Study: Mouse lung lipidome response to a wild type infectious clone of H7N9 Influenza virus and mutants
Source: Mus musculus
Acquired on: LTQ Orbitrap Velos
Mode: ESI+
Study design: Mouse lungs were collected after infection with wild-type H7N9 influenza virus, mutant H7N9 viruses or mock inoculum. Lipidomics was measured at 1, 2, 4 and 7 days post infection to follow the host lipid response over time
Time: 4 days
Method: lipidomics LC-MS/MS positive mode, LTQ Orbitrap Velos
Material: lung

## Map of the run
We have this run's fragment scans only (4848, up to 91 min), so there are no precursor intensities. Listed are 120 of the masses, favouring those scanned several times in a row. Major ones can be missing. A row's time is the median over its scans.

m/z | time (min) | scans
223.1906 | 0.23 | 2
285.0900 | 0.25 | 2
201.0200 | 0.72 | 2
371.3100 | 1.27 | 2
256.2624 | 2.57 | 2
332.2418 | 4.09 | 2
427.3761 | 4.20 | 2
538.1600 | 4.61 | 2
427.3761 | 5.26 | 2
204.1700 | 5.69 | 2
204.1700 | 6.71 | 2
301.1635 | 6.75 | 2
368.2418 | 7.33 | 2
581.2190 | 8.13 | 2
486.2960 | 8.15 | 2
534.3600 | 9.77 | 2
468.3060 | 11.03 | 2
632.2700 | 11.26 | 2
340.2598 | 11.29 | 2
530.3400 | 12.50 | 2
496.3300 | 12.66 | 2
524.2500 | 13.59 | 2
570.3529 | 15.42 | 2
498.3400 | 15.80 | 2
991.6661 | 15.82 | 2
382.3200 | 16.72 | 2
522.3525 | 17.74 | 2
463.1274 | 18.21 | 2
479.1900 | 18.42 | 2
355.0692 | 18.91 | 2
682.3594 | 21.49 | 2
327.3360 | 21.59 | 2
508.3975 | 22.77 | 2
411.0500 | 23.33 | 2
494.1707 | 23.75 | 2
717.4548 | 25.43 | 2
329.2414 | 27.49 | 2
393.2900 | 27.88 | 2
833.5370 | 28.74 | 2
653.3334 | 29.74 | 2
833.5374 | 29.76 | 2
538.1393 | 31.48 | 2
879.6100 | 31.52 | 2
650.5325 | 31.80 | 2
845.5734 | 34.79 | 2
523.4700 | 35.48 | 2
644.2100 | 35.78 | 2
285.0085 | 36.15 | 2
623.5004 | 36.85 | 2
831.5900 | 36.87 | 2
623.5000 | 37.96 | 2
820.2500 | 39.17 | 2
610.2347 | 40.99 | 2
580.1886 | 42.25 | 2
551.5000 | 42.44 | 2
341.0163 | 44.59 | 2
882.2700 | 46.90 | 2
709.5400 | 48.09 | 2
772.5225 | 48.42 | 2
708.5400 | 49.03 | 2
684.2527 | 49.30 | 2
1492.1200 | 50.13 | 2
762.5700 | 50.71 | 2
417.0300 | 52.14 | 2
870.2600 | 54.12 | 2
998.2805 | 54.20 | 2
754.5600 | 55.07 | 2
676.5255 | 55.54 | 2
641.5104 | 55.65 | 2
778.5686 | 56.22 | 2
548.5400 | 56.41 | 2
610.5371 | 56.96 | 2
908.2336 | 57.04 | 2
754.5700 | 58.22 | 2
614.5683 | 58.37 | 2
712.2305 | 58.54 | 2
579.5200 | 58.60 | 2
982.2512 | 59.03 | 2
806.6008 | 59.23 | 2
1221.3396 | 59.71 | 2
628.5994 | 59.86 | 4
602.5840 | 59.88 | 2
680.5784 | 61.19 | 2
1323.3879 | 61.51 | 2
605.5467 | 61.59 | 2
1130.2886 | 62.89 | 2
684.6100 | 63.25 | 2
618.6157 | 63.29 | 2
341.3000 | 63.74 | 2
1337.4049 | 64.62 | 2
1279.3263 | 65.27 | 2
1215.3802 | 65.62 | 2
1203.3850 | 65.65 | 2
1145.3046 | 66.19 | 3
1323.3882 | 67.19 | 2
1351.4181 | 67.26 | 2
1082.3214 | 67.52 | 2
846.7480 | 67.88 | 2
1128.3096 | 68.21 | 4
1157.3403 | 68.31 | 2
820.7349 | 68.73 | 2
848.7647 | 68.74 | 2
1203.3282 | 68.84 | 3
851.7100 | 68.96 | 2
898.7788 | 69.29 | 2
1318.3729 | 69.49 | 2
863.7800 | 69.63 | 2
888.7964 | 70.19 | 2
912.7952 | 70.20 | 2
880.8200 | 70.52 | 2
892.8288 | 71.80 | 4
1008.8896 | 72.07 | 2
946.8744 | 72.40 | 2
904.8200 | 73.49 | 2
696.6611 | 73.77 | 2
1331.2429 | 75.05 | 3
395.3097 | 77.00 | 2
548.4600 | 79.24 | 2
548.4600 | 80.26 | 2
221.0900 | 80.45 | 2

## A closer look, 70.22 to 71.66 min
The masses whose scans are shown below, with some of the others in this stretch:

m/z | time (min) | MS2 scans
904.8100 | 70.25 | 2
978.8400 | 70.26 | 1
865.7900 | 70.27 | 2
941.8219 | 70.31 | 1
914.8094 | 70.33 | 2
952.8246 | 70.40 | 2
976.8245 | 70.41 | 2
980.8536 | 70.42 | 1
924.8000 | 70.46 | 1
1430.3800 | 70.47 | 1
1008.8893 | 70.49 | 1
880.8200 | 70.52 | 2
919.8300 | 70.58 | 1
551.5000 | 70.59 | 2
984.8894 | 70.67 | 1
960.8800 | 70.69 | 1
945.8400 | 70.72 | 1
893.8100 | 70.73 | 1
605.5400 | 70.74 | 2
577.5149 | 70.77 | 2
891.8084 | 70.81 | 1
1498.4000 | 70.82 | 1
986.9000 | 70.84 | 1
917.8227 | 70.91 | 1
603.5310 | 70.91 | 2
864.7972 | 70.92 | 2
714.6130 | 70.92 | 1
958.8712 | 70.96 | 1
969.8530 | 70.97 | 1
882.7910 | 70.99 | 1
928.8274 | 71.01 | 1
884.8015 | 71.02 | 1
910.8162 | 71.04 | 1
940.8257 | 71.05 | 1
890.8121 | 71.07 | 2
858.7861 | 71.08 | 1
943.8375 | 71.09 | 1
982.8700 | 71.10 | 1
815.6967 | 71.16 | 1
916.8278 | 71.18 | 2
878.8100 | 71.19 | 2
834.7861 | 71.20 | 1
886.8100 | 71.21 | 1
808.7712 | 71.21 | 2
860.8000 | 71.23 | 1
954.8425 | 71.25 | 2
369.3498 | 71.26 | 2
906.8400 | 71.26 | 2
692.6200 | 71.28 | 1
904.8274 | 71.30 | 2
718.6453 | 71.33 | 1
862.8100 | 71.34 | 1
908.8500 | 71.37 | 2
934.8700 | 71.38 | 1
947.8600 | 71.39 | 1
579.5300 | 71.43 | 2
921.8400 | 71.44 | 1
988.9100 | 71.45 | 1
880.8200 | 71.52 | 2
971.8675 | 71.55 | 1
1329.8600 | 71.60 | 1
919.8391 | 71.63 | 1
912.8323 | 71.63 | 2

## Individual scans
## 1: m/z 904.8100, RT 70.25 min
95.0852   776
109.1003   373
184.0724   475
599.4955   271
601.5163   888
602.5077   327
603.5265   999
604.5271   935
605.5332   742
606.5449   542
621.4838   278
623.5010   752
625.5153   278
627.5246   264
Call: Small ions: 109.1003 C8H13+, 95.0852 C7H11+. Formula: undetermined. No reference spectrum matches.

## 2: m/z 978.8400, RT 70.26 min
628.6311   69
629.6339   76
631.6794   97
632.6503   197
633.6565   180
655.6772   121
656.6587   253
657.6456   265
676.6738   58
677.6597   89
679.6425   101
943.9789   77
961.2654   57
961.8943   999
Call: Ion formula probably C63H112NO6+. A better scan would help confirm this.

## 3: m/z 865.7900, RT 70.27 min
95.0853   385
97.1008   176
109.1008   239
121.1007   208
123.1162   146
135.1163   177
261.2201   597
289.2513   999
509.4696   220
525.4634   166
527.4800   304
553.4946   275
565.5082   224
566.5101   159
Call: Ion formula probably C53H105N2O6+. Another ion of the same compound would help confirm this.
Assigned peaks:
566.5101 C35H68NO4+
553.4946 C33H65N2O4+
289.2513 C20H33O+
261.2201 C18H29O+
135.1163 C10H15+
123.1162 C9H15+
121.1007 C9H13+
109.1008 C8H13+
97.1008 C7H13+
95.0853 C7H11+

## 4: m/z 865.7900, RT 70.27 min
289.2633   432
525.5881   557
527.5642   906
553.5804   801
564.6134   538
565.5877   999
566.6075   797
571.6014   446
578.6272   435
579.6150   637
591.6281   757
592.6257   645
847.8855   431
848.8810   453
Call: Ion formula probably C53H105N2O6+. Another ion of the same compound would help confirm this.

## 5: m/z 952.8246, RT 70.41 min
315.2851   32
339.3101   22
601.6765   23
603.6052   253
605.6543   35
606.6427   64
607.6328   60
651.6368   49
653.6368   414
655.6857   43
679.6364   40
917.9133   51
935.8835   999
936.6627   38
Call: Composition C61H110NO6+; not identified further. A better scan would help confirm this. Much of the strong signal is not assigned to this ion.

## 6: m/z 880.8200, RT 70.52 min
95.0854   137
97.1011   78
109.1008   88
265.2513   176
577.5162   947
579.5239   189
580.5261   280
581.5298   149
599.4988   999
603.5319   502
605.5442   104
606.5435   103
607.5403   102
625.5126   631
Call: Ion formula probably C55H108NO6+. What was isolated is the M+2 isotope of that ion.

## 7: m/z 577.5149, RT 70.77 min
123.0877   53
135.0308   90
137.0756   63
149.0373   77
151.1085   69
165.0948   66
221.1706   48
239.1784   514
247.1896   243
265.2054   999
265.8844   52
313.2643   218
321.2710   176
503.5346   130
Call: Composition C37H69O4+; not identified further. A better scan would help confirm this.

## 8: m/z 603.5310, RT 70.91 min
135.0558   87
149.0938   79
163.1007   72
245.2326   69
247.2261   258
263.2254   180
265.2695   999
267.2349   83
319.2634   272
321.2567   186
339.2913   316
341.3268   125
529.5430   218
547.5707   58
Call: Ion formula probably C39H71O4+.

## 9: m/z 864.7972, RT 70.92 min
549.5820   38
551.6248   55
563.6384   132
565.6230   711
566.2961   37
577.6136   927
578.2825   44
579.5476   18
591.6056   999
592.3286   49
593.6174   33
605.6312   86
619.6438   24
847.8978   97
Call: Composition C54H106NO6+; not identified further. Likely class: Glycerolipids. A better scan would help confirm this.
Assigned peaks:
591.6056 C40H79O2+

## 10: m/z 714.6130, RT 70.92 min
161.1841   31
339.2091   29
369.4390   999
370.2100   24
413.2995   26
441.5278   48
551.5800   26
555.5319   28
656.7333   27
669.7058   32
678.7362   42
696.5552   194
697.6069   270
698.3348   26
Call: Ion formula probably C49H80NO2+. A better scan would help confirm this. Much of the strong signal is not assigned to this ion.

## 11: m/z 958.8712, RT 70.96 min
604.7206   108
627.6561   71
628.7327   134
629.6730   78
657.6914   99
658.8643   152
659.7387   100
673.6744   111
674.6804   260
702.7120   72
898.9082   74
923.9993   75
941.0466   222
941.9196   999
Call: Ion formula probably C61H116NO6+. A better scan would help confirm this.

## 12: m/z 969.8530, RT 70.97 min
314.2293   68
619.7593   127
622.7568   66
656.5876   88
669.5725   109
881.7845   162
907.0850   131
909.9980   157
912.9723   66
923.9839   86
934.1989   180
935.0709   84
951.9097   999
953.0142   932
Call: Ion formula probably C61H113N2O6+. Another ion of the same compound would help confirm this. Much of the strong signal is not assigned to this ion.

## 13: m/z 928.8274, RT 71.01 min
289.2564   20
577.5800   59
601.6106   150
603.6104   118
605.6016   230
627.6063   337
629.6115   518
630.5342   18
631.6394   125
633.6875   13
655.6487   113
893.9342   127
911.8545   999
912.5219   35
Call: Ion formula probably C59H110NO6+.

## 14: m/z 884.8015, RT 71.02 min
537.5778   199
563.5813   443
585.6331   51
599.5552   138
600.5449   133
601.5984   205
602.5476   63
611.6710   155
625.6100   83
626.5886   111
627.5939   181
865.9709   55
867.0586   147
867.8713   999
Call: Ion formula probably C57H106NO5+.

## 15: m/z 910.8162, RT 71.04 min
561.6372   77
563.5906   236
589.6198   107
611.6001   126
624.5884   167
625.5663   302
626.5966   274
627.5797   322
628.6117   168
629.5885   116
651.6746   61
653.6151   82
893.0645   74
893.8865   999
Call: Ion formula probably C59H108NO5+. A better scan would help confirm this.

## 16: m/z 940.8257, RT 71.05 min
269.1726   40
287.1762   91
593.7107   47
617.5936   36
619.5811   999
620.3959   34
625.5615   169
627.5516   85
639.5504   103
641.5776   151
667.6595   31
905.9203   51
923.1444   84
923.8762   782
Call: Ion formula probably C60H110NO6+.
Assigned peaks:
639.5504 C39H75O6+
627.5516 C38H75O6+
619.5811 C44H75O+

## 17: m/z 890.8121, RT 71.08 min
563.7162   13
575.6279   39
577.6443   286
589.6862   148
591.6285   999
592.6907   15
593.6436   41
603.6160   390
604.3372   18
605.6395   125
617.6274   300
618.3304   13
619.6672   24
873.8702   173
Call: Composition C56H108NO6+; not identified further. A better scan would help confirm this.

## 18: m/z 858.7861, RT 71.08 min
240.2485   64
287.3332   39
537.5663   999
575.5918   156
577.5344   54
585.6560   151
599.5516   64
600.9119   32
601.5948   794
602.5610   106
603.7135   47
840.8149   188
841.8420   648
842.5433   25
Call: Ion formula probably C55H104NO5+. A better scan would help confirm this.

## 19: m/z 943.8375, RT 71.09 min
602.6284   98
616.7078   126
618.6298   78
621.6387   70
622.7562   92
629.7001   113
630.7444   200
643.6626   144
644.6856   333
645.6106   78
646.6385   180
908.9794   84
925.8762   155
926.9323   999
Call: Ion formula probably C59H111N2O6+. Another ion of the same compound would help confirm this.

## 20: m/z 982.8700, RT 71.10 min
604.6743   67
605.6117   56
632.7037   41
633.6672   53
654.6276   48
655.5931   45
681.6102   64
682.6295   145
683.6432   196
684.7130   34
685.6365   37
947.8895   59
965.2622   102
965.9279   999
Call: Ion formula probably C63H116NO6+. A better scan would help confirm this. Much of the strong signal is not assigned to this ion.

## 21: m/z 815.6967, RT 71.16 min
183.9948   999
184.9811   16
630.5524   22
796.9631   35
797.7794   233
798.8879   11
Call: Ion formula probably C47H96N2O6P+.

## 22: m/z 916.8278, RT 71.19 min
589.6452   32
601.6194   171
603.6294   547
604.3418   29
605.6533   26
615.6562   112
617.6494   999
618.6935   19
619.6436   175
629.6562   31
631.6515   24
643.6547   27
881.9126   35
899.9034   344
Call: Ion formula probably C58H110NO6+.

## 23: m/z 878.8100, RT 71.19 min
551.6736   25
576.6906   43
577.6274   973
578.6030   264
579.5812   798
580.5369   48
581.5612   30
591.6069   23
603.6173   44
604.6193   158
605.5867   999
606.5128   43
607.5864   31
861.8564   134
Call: Likely formula C55H104O6 ([M+NH4]+, ion C55H108NO6+). Likely class: Glycerolipids. A better scan would help confirm this.
Assigned peaks:
605.5867 C40H77O3+
577.6274 C40H81O+

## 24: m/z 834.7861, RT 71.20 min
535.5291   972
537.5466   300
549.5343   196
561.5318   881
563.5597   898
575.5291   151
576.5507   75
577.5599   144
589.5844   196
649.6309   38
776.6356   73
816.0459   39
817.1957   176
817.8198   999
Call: Ion formula probably C53H104NO5+.

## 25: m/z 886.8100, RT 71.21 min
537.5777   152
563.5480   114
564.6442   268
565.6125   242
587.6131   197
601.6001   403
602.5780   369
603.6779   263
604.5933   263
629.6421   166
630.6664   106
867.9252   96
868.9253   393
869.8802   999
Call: Ion formula probably C57H106NO5+. What was isolated is the M+2 isotope of that ion.

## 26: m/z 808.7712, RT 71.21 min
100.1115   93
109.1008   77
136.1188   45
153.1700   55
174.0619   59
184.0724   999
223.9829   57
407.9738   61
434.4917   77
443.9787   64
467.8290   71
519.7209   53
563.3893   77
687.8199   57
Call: Small ions: 109.1008 C8H13+, 100.1115 C6H14N+. Formula: undetermined. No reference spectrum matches.

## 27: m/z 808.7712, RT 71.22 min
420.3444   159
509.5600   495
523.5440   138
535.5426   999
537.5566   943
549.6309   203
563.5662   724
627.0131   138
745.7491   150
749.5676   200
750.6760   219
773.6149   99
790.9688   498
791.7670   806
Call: Ion formula probably C51H102NO5+.
Assigned peaks:
549.6309 C39H81+
537.5566 C36H73O2+
535.5426 C36H71O2+
523.5440 C35H71O2+
420.3444 C26H46NO3+

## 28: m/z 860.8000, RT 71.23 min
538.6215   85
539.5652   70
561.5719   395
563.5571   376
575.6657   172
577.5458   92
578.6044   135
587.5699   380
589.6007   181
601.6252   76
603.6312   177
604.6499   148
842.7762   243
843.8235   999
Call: Ion formula probably C55H106NO5+. A better scan would help confirm this.

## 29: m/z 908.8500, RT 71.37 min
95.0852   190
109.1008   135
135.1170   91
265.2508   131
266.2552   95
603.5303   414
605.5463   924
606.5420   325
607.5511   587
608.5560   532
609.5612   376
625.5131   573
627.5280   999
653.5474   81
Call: Small ions: 135.1170 C10H15+, 109.1008 C8H13+, 95.0852 C7H11+. Formula: undetermined. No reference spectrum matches.

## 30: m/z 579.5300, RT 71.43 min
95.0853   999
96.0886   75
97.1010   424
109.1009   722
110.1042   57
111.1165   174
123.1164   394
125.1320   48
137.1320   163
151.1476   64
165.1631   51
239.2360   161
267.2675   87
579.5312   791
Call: Ion formula probably C37H71O4+.
Assigned peaks:
579.5312 C37H71O4+ precursor
267.2675 C18H35O+
239.2360 C16H31O+
165.1631 C12H21+
151.1476 C11H19+
137.1320 C10H17+
125.1320 C9H17+
123.1164 C9H15+
111.1165 C8H15+
109.1009 C8H13+
97.1010 C7H13+
95.0853 C7H11+

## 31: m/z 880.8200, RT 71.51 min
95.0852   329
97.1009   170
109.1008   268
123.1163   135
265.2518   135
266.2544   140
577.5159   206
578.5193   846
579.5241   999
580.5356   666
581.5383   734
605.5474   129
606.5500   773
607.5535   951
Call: Ion formula probably C55H108NO6+. What was isolated is the M+2 isotope of that ion.

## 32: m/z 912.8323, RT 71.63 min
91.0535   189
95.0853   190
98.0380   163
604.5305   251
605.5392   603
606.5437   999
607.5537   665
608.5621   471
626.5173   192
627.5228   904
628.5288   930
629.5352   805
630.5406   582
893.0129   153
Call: Ion formula probably C59H110NO5+. A better scan would help confirm this.
Assigned peaks:
630.5406 C40H72NO4+
629.5352 C40H71NO4+•
628.5288 C40H70NO4+
627.5228 C40H69NO4+•
606.5437 C38H72NO4+
604.5305 C38H70NO4+
95.0853 C7H11+
91.0535 C7H7+

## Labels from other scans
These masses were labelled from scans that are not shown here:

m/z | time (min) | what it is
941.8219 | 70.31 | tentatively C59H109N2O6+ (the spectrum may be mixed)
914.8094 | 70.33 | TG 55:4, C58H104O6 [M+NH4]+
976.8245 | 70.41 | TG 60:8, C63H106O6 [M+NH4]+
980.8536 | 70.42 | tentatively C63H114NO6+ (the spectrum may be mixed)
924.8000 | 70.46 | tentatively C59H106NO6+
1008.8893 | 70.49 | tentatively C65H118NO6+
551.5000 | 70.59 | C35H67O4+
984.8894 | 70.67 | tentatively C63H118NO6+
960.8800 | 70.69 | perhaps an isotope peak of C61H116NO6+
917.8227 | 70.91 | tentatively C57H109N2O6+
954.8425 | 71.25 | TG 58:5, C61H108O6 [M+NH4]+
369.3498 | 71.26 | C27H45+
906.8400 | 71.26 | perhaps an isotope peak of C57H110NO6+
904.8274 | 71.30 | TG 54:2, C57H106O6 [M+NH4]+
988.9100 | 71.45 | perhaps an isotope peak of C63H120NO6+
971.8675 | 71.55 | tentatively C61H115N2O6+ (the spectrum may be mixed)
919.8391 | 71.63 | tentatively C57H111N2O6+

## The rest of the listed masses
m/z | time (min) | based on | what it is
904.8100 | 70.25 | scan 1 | unassigned
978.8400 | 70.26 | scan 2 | tentatively C63H112NO6+
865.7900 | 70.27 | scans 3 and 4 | tentatively C53H105N2O6+
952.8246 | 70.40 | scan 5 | probably C61H110NO6+ (the spectrum may be mixed)
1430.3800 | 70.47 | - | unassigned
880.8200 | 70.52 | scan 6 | perhaps an isotope peak of C55H108NO6+
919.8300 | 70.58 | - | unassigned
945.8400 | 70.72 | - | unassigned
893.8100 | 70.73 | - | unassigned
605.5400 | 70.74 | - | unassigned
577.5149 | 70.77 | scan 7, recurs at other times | probably C37H69O4+ (perhaps background, or a peak's tail)
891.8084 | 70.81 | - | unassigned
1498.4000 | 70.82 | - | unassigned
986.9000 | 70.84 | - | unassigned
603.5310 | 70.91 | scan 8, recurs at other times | tentatively C39H71O4+ (perhaps background, or a peak's tail)
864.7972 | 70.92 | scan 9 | probably C54H106NO6+
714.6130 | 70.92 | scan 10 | tentatively C49H80NO2+ (the spectrum may be mixed)
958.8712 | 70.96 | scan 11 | tentatively C61H116NO6+
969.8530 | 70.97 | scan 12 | tentatively C61H113N2O6+ (the spectrum may be mixed)
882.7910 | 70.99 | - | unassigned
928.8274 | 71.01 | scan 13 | tentatively C59H110NO6+
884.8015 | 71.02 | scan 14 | tentatively C57H106NO5+
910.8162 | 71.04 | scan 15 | tentatively C59H108NO5+
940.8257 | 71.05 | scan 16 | tentatively C60H110NO6+
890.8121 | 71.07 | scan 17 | probably C56H108NO6+
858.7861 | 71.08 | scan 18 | tentatively C55H104NO5+
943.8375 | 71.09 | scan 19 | tentatively C59H111N2O6+
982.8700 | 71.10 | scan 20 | tentatively C63H116NO6+ (the spectrum may be mixed)
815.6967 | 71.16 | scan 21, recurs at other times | tentatively C47H96N2O6P+ (perhaps background, or a peak's tail)
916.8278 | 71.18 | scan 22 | tentatively C58H110NO6+
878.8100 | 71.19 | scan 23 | probably C55H104O6 [M+NH4]+
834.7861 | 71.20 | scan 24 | tentatively C53H104NO5+
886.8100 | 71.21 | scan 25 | perhaps an isotope peak of C57H106NO5+
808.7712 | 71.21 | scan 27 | tentatively C51H102NO5+
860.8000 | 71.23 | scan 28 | tentatively C55H106NO5+
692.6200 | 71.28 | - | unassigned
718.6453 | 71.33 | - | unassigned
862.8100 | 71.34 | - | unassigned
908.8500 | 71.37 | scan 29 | unassigned
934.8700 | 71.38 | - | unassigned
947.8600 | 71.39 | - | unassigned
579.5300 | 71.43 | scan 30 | tentatively C37H71O4+
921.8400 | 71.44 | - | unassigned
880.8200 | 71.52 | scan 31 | perhaps an isotope peak of C55H108NO6+
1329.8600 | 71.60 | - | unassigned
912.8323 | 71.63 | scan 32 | tentatively C59H110NO5+